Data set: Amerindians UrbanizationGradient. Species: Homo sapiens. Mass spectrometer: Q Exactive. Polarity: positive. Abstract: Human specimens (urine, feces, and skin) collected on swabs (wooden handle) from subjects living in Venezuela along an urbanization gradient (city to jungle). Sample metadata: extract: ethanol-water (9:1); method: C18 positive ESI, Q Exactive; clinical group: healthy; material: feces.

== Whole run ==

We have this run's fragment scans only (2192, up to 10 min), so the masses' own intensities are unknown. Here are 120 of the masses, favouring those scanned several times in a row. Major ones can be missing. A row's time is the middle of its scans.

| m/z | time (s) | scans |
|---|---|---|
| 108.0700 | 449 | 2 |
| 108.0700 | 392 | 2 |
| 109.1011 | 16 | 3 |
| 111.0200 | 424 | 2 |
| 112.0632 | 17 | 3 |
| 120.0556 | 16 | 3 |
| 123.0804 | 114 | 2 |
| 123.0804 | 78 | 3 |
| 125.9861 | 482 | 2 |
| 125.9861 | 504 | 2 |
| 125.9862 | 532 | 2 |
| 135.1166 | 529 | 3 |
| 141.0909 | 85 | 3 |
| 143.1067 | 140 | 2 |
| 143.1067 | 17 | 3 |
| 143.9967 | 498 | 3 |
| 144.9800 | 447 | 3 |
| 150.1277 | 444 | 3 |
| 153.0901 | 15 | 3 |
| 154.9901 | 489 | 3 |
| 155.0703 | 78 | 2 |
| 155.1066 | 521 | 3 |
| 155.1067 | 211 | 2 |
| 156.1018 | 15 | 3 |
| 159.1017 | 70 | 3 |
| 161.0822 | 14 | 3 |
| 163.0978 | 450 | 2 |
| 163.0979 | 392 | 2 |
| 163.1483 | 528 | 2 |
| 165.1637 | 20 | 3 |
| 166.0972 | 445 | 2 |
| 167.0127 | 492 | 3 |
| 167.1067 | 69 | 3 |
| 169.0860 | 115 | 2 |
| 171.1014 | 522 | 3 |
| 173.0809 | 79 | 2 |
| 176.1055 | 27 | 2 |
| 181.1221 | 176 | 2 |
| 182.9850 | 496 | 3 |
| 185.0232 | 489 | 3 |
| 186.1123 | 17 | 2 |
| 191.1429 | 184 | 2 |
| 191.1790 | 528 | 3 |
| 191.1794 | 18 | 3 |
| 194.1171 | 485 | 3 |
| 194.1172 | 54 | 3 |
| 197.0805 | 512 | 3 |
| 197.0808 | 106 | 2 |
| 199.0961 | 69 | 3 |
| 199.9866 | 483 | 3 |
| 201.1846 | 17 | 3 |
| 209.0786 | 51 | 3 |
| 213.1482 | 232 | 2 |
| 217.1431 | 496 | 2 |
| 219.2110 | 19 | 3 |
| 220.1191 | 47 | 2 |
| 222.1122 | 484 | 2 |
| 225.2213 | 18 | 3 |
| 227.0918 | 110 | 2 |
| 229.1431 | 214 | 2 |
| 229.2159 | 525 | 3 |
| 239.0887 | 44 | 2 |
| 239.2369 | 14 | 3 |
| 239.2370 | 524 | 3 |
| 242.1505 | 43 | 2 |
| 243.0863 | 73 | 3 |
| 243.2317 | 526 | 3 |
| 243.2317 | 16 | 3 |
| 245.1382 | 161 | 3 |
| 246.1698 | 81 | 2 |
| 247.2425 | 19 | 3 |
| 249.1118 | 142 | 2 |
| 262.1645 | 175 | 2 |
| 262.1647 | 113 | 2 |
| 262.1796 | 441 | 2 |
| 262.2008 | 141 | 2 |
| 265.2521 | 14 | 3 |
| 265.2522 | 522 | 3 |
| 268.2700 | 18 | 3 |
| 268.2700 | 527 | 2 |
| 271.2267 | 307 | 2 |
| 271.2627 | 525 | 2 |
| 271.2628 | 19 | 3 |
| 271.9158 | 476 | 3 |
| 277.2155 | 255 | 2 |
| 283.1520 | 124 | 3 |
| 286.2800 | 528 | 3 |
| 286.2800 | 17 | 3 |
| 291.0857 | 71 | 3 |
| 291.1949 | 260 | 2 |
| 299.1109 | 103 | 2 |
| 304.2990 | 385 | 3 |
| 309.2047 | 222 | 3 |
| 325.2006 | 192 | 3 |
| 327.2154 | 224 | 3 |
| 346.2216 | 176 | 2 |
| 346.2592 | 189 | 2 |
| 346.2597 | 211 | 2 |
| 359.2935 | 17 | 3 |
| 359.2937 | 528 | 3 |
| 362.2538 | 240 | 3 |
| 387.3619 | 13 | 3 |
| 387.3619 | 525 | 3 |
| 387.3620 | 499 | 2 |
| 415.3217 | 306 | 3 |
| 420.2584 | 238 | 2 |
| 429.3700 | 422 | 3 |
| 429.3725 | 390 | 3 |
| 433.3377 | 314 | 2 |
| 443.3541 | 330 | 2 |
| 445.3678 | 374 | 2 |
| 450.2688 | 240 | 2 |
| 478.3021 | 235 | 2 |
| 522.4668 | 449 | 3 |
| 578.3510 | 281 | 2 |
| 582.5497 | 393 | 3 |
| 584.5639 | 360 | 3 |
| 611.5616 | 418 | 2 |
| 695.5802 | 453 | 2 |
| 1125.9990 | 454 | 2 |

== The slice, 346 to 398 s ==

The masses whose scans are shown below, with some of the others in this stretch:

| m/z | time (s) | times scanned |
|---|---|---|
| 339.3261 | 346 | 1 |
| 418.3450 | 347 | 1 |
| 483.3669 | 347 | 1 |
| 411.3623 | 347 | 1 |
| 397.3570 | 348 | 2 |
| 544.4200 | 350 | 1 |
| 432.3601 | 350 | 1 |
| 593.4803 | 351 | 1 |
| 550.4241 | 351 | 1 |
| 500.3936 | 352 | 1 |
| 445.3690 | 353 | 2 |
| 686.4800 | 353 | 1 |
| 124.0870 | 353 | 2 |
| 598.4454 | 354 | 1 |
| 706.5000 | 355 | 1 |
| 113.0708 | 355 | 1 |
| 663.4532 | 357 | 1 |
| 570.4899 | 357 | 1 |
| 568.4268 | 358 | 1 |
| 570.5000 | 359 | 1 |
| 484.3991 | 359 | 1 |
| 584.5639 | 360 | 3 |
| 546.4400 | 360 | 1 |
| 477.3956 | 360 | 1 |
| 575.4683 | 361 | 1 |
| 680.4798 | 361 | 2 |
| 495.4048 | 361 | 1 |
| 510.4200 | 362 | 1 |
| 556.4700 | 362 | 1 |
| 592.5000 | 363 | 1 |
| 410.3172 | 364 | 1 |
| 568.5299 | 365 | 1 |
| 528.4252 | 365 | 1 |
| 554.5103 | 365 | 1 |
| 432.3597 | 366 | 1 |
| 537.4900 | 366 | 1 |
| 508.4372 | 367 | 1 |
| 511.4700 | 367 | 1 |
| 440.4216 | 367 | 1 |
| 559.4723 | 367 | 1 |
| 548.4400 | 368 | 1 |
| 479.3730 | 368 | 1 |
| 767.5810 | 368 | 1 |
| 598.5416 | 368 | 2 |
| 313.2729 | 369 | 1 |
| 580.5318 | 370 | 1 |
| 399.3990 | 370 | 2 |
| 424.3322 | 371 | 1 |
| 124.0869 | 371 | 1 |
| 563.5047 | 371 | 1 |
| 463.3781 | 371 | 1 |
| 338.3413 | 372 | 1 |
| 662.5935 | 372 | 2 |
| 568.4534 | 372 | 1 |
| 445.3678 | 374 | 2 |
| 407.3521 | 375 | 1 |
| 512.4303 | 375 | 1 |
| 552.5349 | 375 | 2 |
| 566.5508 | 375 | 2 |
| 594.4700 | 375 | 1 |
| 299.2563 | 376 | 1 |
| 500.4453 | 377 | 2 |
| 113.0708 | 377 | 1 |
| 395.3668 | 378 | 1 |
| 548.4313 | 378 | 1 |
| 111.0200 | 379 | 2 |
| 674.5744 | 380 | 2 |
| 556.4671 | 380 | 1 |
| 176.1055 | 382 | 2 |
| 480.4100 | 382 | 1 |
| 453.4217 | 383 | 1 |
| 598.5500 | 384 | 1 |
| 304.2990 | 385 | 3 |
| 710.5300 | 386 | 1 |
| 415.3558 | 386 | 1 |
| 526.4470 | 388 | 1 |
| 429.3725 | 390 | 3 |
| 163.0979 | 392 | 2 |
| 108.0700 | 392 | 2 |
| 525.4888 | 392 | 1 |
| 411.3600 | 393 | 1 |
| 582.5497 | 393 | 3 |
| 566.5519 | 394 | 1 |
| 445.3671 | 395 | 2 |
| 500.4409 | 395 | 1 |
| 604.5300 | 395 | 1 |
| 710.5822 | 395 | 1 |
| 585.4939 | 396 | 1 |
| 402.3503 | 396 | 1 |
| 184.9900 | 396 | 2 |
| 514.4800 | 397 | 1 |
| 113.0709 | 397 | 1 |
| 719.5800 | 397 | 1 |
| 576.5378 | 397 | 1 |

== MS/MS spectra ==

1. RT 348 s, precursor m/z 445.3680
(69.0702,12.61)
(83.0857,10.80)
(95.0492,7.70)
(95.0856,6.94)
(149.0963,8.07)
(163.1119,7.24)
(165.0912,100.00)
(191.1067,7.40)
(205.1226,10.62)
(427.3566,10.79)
Composition C29H49O3+; not identified further. Estimated probability 1.00. Class: Prenol lipids.
Fragment ions: m/z 427.3566 C29H47O2+ loss of H2O | m/z 205.1226 C13H17O2+ | m/z 191.1067 C12H15O2+ | m/z 165.0912 C10H13O2+ | m/z 163.1119 C11H15O+ | m/z 149.0963 C10H13O+ | m/z 95.0856 C7H11+ | m/z 95.0492 C6H7O+ | m/z 83.0857 C6H11+ | m/z 69.0702 C5H9+

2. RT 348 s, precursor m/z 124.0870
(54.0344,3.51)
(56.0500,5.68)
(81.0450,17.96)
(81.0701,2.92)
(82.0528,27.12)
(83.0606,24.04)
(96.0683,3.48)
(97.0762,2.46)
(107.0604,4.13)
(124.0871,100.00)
Composition C6H10N3+; not identified further. Estimated probability 1.00.
Fragment ions: m/z 124.0871 C6H10N3+ precursor | m/z 107.0604 C6H7N2+ loss of NH3 | m/z 97.0762 C5H9N2+ loss of HCN | m/z 83.0606 C4H7N2+ loss of C2H3N | m/z 81.0450 C4H5N2+ loss of C2H5N | m/z 56.0500 C3H6N+ loss of C3H4N2 | m/z 54.0344 C3H4N+ loss of C3H6N2

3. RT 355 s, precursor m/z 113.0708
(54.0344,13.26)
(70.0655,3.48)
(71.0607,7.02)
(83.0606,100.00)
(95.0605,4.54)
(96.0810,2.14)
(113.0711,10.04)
Composition C5H9N2O+; not identified further. Estimated probability 1.00.
Fragment ions: m/z 113.0711 C5H9N2O+ precursor | m/z 95.0605 C5H7N2+ loss of H2O | m/z 83.0606 C4H7N2+ loss of CH2O | m/z 71.0607 C3H7N2+ loss of C2H2O | m/z 54.0344 C3H4N+ loss of C2H5NO
Possible structures for C5H8N2O [M+H]+ (probability): 0.24 2H-pyrimidin-1-ylmethanol, OCN1C=CC=NC1 | 0.03 N#CCCN1COC1 (in silico) | 0.73 not listed

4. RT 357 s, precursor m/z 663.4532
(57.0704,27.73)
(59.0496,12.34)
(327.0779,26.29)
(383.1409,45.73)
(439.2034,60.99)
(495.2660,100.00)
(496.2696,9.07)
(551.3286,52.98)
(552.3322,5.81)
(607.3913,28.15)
[M+H]+ of C42H63O4P. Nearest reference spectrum Tris(2,4-di-tert-butylphenyl)phosphate, c1(OP(=O)(Oc2ccc(C(C)(C)C)cc2C(C)(C)C)Oc2ccc(C(C)(C)C)cc2C(C)(C)C)ccc(C(C)(C)C)cc1C(C)(C)C; the fit is partial, so an isomer is as likely.
Fragment ions: m/z 607.3913 C38H56O4P+ loss of C4H8 | m/z 551.3286 C34H48O4P+ loss of C8H16 | m/z 495.2660 C30H40O4P+ loss of C12H24 | m/z 439.2034 C26H32O4P+ | m/z 383.1409 C22H24O4P+ | m/z 327.0779 C18H16O4P+

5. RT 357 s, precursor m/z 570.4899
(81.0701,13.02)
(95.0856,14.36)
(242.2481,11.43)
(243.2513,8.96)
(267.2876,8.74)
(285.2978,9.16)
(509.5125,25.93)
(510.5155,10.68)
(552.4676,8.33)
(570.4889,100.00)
Small ions: 95.0856 C7H11+, 81.0701 C6H9+. No confident formula. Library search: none.

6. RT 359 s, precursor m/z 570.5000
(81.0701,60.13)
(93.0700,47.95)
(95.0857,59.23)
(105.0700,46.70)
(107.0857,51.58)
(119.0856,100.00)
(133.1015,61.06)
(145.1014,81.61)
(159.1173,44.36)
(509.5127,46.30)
Small ions: 159.1173 C12H15+, 145.1014 C11H13+, 119.0856 C9H11+, 107.0857 C8H11+, 105.0700 C8H9+, 95.0857 C7H11+, 93.0700 C7H9+, 81.0701 C6H9+. No confident formula. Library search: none.

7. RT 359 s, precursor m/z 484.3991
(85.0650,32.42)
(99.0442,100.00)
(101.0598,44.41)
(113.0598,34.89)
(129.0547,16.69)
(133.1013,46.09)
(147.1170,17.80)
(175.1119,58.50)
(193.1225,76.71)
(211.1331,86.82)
Likely formula C28H50O5 ([M+NH4]+, ion C28H54NO5+). Estimated probability 0.96.
Fragment ions: m/z 211.1331 C12H19O3+ | m/z 193.1225 C12H17O2+ | m/z 175.1119 C12H15O+ | m/z 147.1170 C11H15+ | m/z 129.0547 C6H9O3+ | m/z 113.0598 C6H9O2+ | m/z 101.0598 C5H9O2+ | m/z 99.0442 C5H7O2+ | m/z 85.0650 C5H9O+

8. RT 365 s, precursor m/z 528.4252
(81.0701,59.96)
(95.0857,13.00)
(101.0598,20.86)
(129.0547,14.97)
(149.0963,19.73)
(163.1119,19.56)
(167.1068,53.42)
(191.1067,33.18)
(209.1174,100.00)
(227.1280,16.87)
Likely formula C30H54O6 ([M+NH4]+, ion C30H58NO6+). Estimated probability 0.96.
Fragment ions: m/z 227.1280 C12H19O4+ | m/z 209.1174 C12H17O3+ | m/z 191.1067 C12H15O2+ | m/z 167.1068 C10H15O2+ | m/z 163.1119 C11H15O+ | m/z 149.0963 C10H13O+ | m/z 129.0547 C6H9O3+ | m/z 101.0598 C5H9O2+ | m/z 95.0857 C7H11+ | m/z 81.0701 C6H9+

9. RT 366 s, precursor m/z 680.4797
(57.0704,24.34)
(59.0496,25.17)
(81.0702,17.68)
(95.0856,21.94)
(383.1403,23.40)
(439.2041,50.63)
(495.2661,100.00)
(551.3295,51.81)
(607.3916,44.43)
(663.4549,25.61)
Elutes with scan 4, and the two masses fit one molecule, C42H63O4P, as [M+H]+ there and [M+NH4]+ here. The ion is then C42H67NO4P+.
Fragment ions: m/z 663.4549 C42H64O4P+ loss of NH3 | m/z 607.3916 C38H56O4P+ loss of C4H11N | m/z 551.3295 C34H48O4P+ loss of C8H19N | m/z 495.2661 C30H40O4P+ loss of C12H27N | m/z 439.2041 C26H32O4P+ | m/z 383.1403 C22H24O4P+ | m/z 95.0856 C7H11+ | m/z 81.0702 C6H9+ | m/z 59.0496 C3H7O+ | m/z 57.0704 C4H9+
Possible structures for C42H63O4P [M+NH4]+ (probability): 0.43 Tris(2,4-di-tert-butylphenyl)phosphate, CC(C)(C)c1ccc(OP(=O)(Oc2ccc(C(C)(C)C)cc2C(C)(C)C)Oc2ccc(C(C)(C)C)cc2C(C)(C)C)c(C(C)(C)C)c1 | 0.57 not listed

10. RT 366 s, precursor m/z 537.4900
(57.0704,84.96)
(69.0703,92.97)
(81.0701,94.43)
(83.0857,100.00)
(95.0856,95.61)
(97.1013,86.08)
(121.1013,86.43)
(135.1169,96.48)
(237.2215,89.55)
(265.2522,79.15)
Best ion formula, uncertain: C34H65O4+. The call may need more than this one scan. Estimated probability 0.53.
Fragment ions: m/z 265.2522 C18H33O+ | m/z 237.2215 C16H29O+ | m/z 97.1013 C7H13+ | m/z 95.0856 C7H11+ | m/z 83.0857 C6H11+ | m/z 81.0701 C6H9+ | m/z 69.0703 C5H9+ | m/z 57.0704 C4H9+

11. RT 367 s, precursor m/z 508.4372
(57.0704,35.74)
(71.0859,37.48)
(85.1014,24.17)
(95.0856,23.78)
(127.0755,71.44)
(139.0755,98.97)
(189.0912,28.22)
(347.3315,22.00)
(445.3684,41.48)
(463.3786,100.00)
Composition C31H58NO4+; not identified further. This scan alone may not settle the call. Estimated probability 0.95.
Fragment ions: m/z 463.3786 C29H51O4+ loss of C2H7N | m/z 445.3684 C29H49O3+ | m/z 347.3315 C24H43O+ loss of C7H15NO3 | m/z 189.0912 C12H13O2+ | m/z 139.0755 C8H11O2+ | m/z 127.0755 C7H11O2+ | m/z 95.0856 C7H11+ | m/z 85.1014 C6H13+ | m/z 71.0859 C5H11+ | m/z 57.0704 C4H9+

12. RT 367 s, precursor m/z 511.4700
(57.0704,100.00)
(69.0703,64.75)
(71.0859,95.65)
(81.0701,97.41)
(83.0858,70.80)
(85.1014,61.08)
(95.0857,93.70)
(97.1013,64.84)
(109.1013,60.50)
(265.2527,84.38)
Small ions: 109.1013 C8H13+, 97.1013 C7H13+, 95.0857 C7H11+, 85.1014 C6H13+, 83.0858 C6H11+, 81.0701 C6H9+, 71.0859 C5H11+, 69.0703 C5H9+, 57.0704 C4H9+. No confident formula. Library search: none.

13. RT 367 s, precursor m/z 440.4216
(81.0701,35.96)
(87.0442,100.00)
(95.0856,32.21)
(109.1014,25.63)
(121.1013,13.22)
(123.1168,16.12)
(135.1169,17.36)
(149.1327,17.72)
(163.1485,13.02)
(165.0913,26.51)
Small ions: 163.1485 C12H19+, 149.1327 C11H17+, 123.1168 C9H15+, 109.1014 C8H13+, 95.0856 C7H11+, 87.0442 C4H7O2+, 81.0701 C6H9+. Candidate ion formulas, none certain: C26H54N3O2+, score 0.23. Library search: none.

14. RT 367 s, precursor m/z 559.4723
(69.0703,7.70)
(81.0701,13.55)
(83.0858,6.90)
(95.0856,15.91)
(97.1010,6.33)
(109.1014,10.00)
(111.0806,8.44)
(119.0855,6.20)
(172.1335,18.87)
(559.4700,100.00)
Small ions: 119.0855 C9H11+, 109.1014 C8H13+, 97.1010 C7H13+, 95.0856 C7H11+, 83.0858 C6H11+, 81.0701 C6H9+, 69.0703 C5H9+. No confident formula. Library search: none.

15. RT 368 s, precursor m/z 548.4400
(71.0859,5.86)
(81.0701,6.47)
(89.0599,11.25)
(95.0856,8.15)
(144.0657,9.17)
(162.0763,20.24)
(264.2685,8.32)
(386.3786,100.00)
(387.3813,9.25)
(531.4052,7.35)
Small ions: 144.0657 C6H10NO3+, 95.0856 C7H11+, 89.0599 C4H9O2+, 81.0701 C6H9+, 71.0859 C5H11+. No confident formula. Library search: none.

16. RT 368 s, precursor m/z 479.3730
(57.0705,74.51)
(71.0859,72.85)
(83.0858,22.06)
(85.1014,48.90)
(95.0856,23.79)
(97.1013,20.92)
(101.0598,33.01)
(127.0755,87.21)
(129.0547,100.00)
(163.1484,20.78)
Candidate ion formulas, none certain: C29H51O5+, score 0.83. The first would be C29H50O5 as [M+H]+. If C29H51O5+: assigned ions: 163.1484 C12H19+, 129.0547 C6H9O3+, 127.0755 C7H11O2+, 101.0598 C5H9O2+, 97.1013 C7H13+, 95.0856 C7H11+, 85.1014 C6H13+, 83.0858 C6H11+, 71.0859 C5H11+, 57.0705 C4H9+. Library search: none.

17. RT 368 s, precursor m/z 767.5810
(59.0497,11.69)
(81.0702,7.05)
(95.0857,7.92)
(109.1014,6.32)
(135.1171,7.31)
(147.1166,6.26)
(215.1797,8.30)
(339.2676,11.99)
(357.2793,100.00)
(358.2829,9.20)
Tentatively CC(CCC(=O)OC1CCC2(C)C(CCC3C2CC(O)C2(C)C(C(C)CCC(=O)O)CCC32)C1)C1CCC2C3CCC4CC(O)CCC4(C)C3CC(O)C12C or a related isomer (C48H78O7, [M+H]+). Estimated probability 0.51.
Fragment ions: m/z 357.2793 C24H37O2+ | m/z 339.2676 C24H35O+ | m/z 215.1797 C16H23+ | m/z 147.1166 C11H15+ | m/z 109.1014 C8H13+ | m/z 95.0857 C7H11+ | m/z 81.0702 C6H9+ | m/z 59.0497 C3H7O+

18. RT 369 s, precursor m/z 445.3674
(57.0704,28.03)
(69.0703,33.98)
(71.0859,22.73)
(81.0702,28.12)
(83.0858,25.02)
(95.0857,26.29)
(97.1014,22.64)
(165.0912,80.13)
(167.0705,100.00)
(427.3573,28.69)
Composition C29H49O3+; not identified further. Estimated probability 1.00.
Fragment ions: m/z 427.3573 C29H47O2+ loss of H2O | m/z 167.0705 C9H11O3+ | m/z 165.0912 C10H13O2+ | m/z 97.1014 C7H13+ | m/z 95.0857 C7H11+ | m/z 83.0858 C6H11+ | m/z 81.0702 C6H9+ | m/z 71.0859 C5H11+ | m/z 69.0703 C5H9+ | m/z 57.0704 C4H9+

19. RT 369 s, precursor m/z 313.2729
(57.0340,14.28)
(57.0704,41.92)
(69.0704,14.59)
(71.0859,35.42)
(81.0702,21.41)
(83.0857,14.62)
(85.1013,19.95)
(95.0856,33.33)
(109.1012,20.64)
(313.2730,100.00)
Composition C19H37O3+; not identified further. Estimated probability 1.00.
Fragment ions: m/z 313.2730 C19H37O3+ precursor | m/z 109.1012 C8H13+ | m/z 95.0856 C7H11+ | m/z 85.1013 C6H13+ | m/z 83.0857 C6H11+ | m/z 81.0702 C6H9+ | m/z 71.0859 C5H11+ | m/z 69.0704 C5H9+ | m/z 57.0704 C4H9+ | m/z 57.0340 C3H5O+

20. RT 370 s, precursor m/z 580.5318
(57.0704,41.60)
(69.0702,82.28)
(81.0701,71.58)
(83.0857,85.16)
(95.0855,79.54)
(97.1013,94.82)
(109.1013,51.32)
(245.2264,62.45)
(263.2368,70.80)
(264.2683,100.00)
Best ion formula, uncertain: C36H70NO4+. Estimated probability 0.74.
Fragment ions: m/z 264.2683 C18H34N+ | m/z 263.2368 C18H31O+ | m/z 245.2264 C18H29+ | m/z 109.1013 C8H13+ | m/z 97.1013 C7H13+ | m/z 95.0855 C7H11+ | m/z 83.0857 C6H11+ | m/z 81.0701 C6H9+ | m/z 69.0702 C5H9+ | m/z 57.0704 C4H9+

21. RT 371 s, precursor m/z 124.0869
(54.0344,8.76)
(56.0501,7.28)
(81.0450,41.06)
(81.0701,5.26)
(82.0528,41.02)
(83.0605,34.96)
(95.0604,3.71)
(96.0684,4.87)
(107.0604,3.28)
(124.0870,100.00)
Composition C6H10N3+; not identified further. Estimated probability 1.00.
Fragment ions: m/z 124.0870 C6H10N3+ precursor | m/z 107.0604 C6H7N2+ loss of NH3 | m/z 95.0604 C5H7N2+ loss of CH3N | m/z 83.0605 C4H7N2+ loss of C2H3N | m/z 81.0450 C4H5N2+ loss of C2H5N | m/z 56.0501 C3H6N+ loss of C3H4N2 | m/z 54.0344 C3H4N+ loss of C3H6N2

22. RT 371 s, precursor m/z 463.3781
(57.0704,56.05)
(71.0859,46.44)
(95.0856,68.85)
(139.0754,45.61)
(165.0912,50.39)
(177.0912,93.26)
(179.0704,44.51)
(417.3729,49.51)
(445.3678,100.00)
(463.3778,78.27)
Composition C29H51O4+; not identified further. Estimated probability 0.99.
Fragment ions: m/z 463.3778 C29H51O4+ precursor | m/z 445.3678 C29H49O3+ loss of H2O | m/z 417.3729 C28H49O2+ loss of CH2O2 | m/z 179.0704 C10H11O3+ | m/z 177.0912 C11H13O2+ | m/z 165.0912 C10H13O2+ | m/z 139.0754 C8H11O2+ | m/z 95.0856 C7H11+ | m/z 71.0859 C5H11+ | m/z 57.0704 C4H9+

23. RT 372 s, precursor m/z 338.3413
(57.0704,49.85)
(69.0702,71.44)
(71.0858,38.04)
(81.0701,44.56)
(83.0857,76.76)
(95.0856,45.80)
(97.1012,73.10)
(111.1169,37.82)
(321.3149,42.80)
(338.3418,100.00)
Likely formula C22H43NO ([M+H]+, ion C22H44NO+). Estimated probability 0.95.
Fragment ions: m/z 338.3418 C22H44NO+ precursor | m/z 321.3149 C22H41O+ loss of NH3 | m/z 111.1169 C8H15+ | m/z 97.1012 C7H13+ | m/z 95.0856 C7H11+ | m/z 83.0857 C6H11+ | m/z 81.0701 C6H9+ | m/z 71.0858 C5H11+ | m/z 69.0702 C5H9+ | m/z 57.0704 C4H9+

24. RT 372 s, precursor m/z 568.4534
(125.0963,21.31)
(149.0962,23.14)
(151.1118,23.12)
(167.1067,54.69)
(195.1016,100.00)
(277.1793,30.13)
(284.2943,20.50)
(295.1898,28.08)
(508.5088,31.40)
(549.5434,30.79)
Best ion formula, uncertain: C33H62NO6+. This scan alone may not settle the call. Estimated probability 0.85.
Fragment ions: m/z 295.1898 C17H27O4+ | m/z 284.2943 C18H38NO+ | m/z 277.1793 C17H25O3+ | m/z 195.1016 C11H15O3+ | m/z 167.1067 C10H15O2+ | m/z 151.1118 C10H15O+ | m/z 149.0962 C10H13O+

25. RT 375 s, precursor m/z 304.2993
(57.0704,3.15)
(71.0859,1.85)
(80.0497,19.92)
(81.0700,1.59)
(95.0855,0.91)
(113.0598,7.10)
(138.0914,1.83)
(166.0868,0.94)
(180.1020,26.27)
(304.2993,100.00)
Tentatively Cetylpyridinium, CCCCCCCCCCCCCCCC[n+]1ccccc1 or a related isomer (C21H38N, [M]+).

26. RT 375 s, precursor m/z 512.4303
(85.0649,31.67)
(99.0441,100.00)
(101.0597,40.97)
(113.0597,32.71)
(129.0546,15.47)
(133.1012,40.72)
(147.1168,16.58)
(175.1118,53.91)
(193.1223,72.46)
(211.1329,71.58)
Likely formula C30H54O5 ([M+NH4]+, ion C30H58NO5+). Estimated probability 0.78.
Fragment ions: m/z 211.1329 C12H19O3+ | m/z 193.1223 C12H17O2+ | m/z 175.1118 C12H15O+ | m/z 147.1168 C11H15+ | m/z 129.0546 C6H9O3+ | m/z 113.0597 C6H9O2+ | m/z 101.0597 C5H9O2+ | m/z 99.0441 C5H7O2+ | m/z 85.0649 C5H9O+

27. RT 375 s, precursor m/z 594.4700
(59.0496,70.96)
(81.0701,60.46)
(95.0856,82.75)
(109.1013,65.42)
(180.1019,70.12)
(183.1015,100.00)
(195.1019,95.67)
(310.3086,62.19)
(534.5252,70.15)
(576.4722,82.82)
Best ion formula, uncertain: C35H64NO6+. This scan alone may not settle the call. Estimated probability 0.82.
Fragment ions: m/z 310.3086 C20H40NO+ | m/z 195.1019 C11H15O3+ | m/z 183.1015 C10H15O3+ | m/z 180.1019 C10H14NO2+ | m/z 109.1013 C8H13+ | m/z 95.0856 C7H11+ | m/z 81.0701 C6H9+ | m/z 59.0496 C3H7O+

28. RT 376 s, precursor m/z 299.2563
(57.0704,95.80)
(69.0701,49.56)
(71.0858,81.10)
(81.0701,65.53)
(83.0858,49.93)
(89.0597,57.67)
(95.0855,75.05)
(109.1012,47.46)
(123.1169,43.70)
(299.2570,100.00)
Likely formula C18H34O3 ([M+H]+, ion C18H35O3+). Estimated probability 0.82.
Fragment ions: m/z 299.2570 C18H35O3+ precursor | m/z 123.1169 C9H15+ loss of C9H20O3 | m/z 109.1012 C8H13+ loss of C10H22O3 | m/z 95.0855 C7H11+ | m/z 83.0858 C6H11+ | m/z 81.0701 C6H9+ | m/z 71.0858 C5H11+ | m/z 69.0701 C5H9+ | m/z 57.0704 C4H9+
Possible structures for C18H34O3 [M+H]+ (probability): 0.46 9-Oxooctadecanoic acid, CCCCCCCCCC(=O)CCCCCCCC(=O)O | 0.05 10-Oxooctadecanoic acid, CCCCCCCCC(=O)CCCCCCCCC(=O)O | 0.04 FA 18:1+1O, CCCCCCCCC1OC1CCCCCCCC(=O)O | 0.45 not listed

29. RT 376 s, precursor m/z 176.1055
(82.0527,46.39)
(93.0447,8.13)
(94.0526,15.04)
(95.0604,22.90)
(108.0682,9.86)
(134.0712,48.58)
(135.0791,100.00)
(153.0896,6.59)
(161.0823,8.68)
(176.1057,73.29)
No confident formula. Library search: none.

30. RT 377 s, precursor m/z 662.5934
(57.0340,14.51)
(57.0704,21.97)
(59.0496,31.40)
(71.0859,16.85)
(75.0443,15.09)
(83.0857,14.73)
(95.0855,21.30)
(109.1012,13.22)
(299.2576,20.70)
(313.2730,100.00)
Small ions: 109.1012 C8H13+, 95.0855 C7H11+, 83.0857 C6H11+, 75.0443 C3H7O2+, 71.0859 C5H11+, 59.0496 C3H7O+, 57.0704 C4H9+, 57.0340 C3H5O+. Candidate ion formulas, none certain: C38H80NO7+, score 0.48. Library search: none.

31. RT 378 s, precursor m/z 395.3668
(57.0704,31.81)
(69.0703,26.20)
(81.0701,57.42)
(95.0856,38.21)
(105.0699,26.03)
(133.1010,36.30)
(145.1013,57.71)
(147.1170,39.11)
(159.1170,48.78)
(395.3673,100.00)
Likely formula C29H50O2 ([M+H-2H2O]+, ion C29H47+). Estimated probability 0.86.
Fragment ions: m/z 395.3673 C29H47+ precursor | m/z 159.1170 C12H15+ | m/z 147.1170 C11H15+ | m/z 145.1013 C11H13+ | m/z 105.0699 C8H9+ | m/z 95.0856 C7H11+ | m/z 81.0701 C6H9+ | m/z 69.0703 C5H9+ | m/z 57.0704 C4H9+

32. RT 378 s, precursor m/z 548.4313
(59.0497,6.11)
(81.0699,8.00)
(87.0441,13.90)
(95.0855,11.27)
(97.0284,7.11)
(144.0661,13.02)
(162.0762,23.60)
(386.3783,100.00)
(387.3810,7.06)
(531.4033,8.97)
Best ion formula, uncertain: C33H58NO5+. Estimated probability 0.78.
Fragment ions: m/z 531.4033 C33H55O5+ loss of NH3 | m/z 386.3783 C27H48N+ loss of C6H10O5 | m/z 162.0762 C6H12NO4+ | m/z 144.0661 C6H10NO3+ | m/z 97.0284 C5H5O2+ | m/z 95.0855 C7H11+ | m/z 87.0441 C4H7O2+ | m/z 81.0699 C6H9+ | m/z 59.0497 C3H7O+

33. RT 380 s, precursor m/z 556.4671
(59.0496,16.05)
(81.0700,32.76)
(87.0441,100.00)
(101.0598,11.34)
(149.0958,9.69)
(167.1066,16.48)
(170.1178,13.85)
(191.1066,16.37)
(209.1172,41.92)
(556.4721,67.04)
Small ions: 87.0441 C4H7O2+, 81.0700 C6H9+, 59.0496 C3H7O+. Candidate ion formulas, none certain: C31H62N3O5+, score 0.15. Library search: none.

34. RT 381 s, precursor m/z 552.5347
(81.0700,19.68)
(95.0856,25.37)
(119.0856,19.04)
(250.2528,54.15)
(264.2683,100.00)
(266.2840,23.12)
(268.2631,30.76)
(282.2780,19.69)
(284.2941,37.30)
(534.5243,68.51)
Lipid: Cer 35:1;O2 (C35H69NO3, [M+H]+). Sum composition; the individual chains are not resolved.
Fragment ions: m/z 534.5243 C35H68NO2+ loss of H2O | m/z 284.2941 C18H38NO+ | m/z 282.2780 C18H36NO+ | m/z 268.2631 C17H34NO+ | m/z 266.2840 C18H36N+ | m/z 264.2683 C18H34N+ | m/z 250.2528 C17H32N+ | m/z 119.0856 C9H11+ | m/z 95.0856 C7H11+ | m/z 81.0700 C6H9+

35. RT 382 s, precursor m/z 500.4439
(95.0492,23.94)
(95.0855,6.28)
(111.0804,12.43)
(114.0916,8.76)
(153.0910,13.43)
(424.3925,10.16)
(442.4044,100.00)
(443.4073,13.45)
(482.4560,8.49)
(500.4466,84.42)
Likely formula C33H57NO2 ([M+H]+, ion C33H58NO2+). Estimated probability 0.78.
Fragment ions: m/z 500.4466 C33H58NO2+ precursor | m/z 442.4044 C30H52NO+ loss of C3H6O | m/z 424.3925 C30H50N+ loss of C3H8O2 | m/z 153.0910 C9H13O2+ | m/z 114.0916 C6H12NO+ | m/z 111.0804 C7H11O+ | m/z 95.0855 C7H11+ | m/z 95.0492 C6H7O+

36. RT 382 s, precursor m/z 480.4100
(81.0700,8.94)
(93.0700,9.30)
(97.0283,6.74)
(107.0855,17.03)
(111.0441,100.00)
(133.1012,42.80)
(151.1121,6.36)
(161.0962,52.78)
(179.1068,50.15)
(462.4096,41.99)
Small ions: 151.1121 C10H15O+, 107.0855 C8H11+, 93.0700 C7H9+, 81.0700 C6H9+. No confident formula. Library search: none.

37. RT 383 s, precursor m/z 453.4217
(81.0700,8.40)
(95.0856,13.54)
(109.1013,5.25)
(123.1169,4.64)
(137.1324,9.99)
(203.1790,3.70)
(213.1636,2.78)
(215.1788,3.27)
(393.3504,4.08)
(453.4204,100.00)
Small ions: 137.1324 C10H17+, 123.1169 C9H15+, 109.1013 C8H13+, 95.0856 C7H11+, 81.0700 C6H9+. Candidate ion formulas, none certain: C31H53N2+, score 0.22. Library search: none. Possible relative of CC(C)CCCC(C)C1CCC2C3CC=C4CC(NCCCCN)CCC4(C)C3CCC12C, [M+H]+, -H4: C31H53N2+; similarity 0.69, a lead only.

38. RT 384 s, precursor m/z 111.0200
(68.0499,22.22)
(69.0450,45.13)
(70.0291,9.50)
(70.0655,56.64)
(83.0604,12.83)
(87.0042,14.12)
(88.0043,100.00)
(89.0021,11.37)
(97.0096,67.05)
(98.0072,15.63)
No confident formula. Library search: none.

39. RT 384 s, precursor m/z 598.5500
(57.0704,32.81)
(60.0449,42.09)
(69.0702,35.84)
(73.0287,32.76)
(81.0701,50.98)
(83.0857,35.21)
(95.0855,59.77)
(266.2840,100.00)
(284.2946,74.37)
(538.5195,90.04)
Best ion formula, uncertain: C38H73NNaO2+. Another ion of the same compound would help confirm this. Estimated probability 0.58.
Fragment ions: m/z 284.2946 C18H38NO+ | m/z 266.2840 C18H36N+ | m/z 95.0855 C7H11+ | m/z 83.0857 C6H11+ | m/z 81.0701 C6H9+ | m/z 73.0287 C3H5O2+ | m/z 69.0702 C5H9+ | m/z 60.0449 C2H6NO+ | m/z 57.0704 C4H9+

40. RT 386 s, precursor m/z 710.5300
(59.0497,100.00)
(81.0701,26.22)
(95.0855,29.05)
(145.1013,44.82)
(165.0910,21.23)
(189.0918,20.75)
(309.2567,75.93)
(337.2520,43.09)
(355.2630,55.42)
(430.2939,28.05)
Likely formula C44H71NO6 ([M+H]+, ion C44H72NO6+). Estimated probability 0.78. Class: Steroids and steroid derivatives. This scan alone may not settle the call.
Fragment ions: m/z 430.2939 C26H40NO4+ | m/z 355.2630 C24H35O2+ | m/z 337.2520 C24H33O+ | m/z 309.2567 C23H33+ | m/z 189.0918 C12H13O2+ | m/z 165.0910 C10H13O2+ | m/z 145.1013 C11H13+ | m/z 95.0855 C7H11+ | m/z 81.0701 C6H9+ | m/z 59.0497 C3H7O+
Possible structures for C44H71NO6 [M+H]+ (probability): 0.15 CCCCCC=CCC=CCCCCCCCC(=O)OC1CCC2(C)C(CCC3C2CC(=O)C2(C)C(C(C)CCC(=O)NCC(=O)O)CCC32)C1 (in silico) | 0.85 not listed

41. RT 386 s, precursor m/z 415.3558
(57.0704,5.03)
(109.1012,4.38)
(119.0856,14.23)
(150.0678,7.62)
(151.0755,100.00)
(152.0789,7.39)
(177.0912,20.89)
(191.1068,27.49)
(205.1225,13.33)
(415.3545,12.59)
Best ion formula, uncertain: C28H47O2+. Estimated probability 0.87.
Fragment ions: m/z 415.3545 C28H47O2+ precursor | m/z 205.1225 C13H17O2+ | m/z 191.1068 C12H15O2+ | m/z 177.0912 C11H13O2+ | m/z 151.0755 C9H11O2+ | m/z 119.0856 C9H11+ | m/z 109.1012 C8H13+ | m/z 57.0704 C4H9+
Possible structures for C28H46O2 [M+H]+ (probability): 0.28 CC(C)=CCCC(C)CCCC(C)CCCC1(C)CCc2cc(O)c(C)c(C)c2O1 | 0.13 CC(C)=CCCC(C)CCCC(C)CCCC1(C)CCc2c(C)c(O)cc(C)c2O1 | 0.59 not listed

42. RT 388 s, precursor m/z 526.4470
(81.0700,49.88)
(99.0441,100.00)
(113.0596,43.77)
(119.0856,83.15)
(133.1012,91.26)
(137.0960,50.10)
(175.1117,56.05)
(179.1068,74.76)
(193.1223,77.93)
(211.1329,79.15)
Candidate ion formulas, none certain: C31H60NO5+, score 0.79. If C31H60NO5+: assigned product ions: 211.1329 C12H19O3+, 193.1223 C12H17O2+, 179.1068 C11H15O2+, 175.1117 C12H15O+, 137.0960 C9H13O+, 119.0856 C9H11+, 113.0596 C6H9O2+, 99.0441 C5H7O2+, 81.0700 C6H9+. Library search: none.

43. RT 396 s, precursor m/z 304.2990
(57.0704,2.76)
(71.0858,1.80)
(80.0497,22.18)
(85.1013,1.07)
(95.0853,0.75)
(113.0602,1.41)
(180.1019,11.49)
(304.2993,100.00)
Likely Cetylpyridinium, CCCCCCCCCCCCCCCC[n+]1ccccc1 or a close isomer (C21H38N, [M]+). This scan alone may not settle the call. Estimated probability 0.79.
Fragment ions: m/z 304.2993 C21H38N+ precursor | m/z 85.1013 C6H13+ | m/z 80.0497 C5H6N+ | m/z 71.0858 C5H11+ | m/z 57.0704 C4H9+

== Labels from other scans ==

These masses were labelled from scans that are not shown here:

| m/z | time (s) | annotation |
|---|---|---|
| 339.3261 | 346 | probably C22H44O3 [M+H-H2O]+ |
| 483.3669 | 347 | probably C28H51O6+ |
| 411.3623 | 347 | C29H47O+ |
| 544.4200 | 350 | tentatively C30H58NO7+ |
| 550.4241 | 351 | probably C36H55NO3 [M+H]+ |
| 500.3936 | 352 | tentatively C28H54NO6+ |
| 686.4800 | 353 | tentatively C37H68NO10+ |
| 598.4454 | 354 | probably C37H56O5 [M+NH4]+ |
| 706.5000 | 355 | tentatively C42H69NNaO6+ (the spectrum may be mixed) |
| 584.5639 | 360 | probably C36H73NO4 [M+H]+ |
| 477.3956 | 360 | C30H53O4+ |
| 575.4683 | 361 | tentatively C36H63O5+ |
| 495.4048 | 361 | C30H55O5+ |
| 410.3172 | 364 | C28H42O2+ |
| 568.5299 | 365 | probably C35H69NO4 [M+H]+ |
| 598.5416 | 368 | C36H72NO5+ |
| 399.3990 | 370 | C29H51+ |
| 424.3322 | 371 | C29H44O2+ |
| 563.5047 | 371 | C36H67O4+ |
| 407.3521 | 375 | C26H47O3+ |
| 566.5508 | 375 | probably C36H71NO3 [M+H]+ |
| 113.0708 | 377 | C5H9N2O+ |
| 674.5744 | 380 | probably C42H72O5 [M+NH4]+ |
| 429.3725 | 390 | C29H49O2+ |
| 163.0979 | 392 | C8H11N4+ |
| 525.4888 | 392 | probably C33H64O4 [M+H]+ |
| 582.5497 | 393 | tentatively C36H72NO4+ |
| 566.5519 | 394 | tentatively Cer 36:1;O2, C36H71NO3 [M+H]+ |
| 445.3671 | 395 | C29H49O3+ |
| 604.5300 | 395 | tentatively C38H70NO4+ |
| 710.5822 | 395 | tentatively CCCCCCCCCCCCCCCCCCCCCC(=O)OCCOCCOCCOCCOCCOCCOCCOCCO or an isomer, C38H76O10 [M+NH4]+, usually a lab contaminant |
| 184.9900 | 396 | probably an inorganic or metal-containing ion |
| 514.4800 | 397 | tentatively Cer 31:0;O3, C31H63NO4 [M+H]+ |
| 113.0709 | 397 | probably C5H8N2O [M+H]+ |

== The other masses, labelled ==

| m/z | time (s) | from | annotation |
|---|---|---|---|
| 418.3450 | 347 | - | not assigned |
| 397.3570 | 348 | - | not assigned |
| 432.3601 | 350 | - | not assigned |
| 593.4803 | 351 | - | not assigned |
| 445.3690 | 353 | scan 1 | C29H49O3+ |
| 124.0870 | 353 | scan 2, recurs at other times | C6H10N3+ (perhaps background, or a peak's tail) |
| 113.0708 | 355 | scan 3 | C5H9N2O+ |
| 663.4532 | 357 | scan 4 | tentatively Tris(2,4-di-tert-butylphenyl)phosphate or an isomer, C42H63O4P [M+H]+, usually a lab contaminant |
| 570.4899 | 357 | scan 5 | not assigned |
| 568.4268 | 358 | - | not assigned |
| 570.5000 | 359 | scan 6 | not assigned |
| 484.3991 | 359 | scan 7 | probably C28H50O5 [M+NH4]+ |
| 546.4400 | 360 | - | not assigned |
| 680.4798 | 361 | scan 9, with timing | probably [M+NH4]+ of the molecule that gives 663.4532 (tentatively Tris(2,4-di-tert-butylphenyl)phosphate or an isomer), usually a lab contaminant |
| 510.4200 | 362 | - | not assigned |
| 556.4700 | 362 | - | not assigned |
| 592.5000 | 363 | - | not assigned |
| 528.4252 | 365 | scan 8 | probably C30H54O6 [M+NH4]+ |
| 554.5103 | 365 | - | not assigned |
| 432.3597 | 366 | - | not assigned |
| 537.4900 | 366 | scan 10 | tentatively C34H65O4+ |
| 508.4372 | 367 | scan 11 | probably C31H58NO4+ |
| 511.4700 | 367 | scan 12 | not assigned |
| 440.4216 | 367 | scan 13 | not assigned |
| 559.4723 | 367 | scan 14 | not assigned |
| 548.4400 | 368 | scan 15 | not assigned |
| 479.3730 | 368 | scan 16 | not assigned |
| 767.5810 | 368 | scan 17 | tentatively CC(CCC(=O)OC1CCC2(C)C(CCC3C2CC(O)C2(C)C(C(C)CCC(=O)O)CCC32)C1)C1CCC2C3CCC4CC(O)CCC4(C)C3CC(O)C12C or an isomer, C48H78O7 [M+H]+ |
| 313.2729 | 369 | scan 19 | C19H37O3+ |
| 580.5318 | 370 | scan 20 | tentatively C36H70NO4+ |
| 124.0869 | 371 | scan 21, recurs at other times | C6H10N3+ (perhaps background, or a peak's tail) |
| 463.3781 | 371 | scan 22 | C29H51O4+ |
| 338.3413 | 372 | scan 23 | probably C22H43NO [M+H]+ |
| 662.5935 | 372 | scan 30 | not assigned |
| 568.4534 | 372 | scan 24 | tentatively C33H62NO6+ |
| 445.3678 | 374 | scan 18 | C29H49O3+ |
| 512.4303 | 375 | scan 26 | probably C30H54O5 [M+NH4]+ |
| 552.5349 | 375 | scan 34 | Cer 35:1;O2, C35H69NO3 [M+H]+ |
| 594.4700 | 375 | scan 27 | tentatively C35H64NO6+ |
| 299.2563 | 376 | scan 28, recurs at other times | probably C18H34O3 [M+H]+ (perhaps background, or a peak's tail) |
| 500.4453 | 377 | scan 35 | probably C33H57NO2 [M+H]+ |
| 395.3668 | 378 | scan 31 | probably C29H50O2 [M+H-2H2O]+ |
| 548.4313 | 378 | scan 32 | tentatively C33H58NO5+ |
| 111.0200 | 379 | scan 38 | not assigned |
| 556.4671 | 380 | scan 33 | not assigned |
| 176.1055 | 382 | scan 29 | not assigned |
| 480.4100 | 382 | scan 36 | not assigned |
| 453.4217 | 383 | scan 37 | not assigned |
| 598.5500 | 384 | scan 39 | tentatively C38H73NNaO2+ |
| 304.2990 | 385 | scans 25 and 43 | likely Cetylpyridinium or an isomer, C21H38N [M]+, usually a lab contaminant |
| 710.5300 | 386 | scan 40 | probably C44H71NO6 [M+H]+ |
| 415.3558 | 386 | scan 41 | tentatively C28H47O2+ |
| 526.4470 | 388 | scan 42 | not assigned |
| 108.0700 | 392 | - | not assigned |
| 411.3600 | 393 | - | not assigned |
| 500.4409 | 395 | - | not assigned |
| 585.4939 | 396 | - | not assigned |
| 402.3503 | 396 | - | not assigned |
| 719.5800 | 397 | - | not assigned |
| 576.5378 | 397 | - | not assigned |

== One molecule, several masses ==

- At 357 s, 2 masses probably come from one molecule, tentatively Tris(2,4-di-tert-butylphenyl)phosphate or an isomer (C42H63O4P), usually a lab contaminant: 663.4532 [M+H]+ and 680.4798 [M+NH4]+.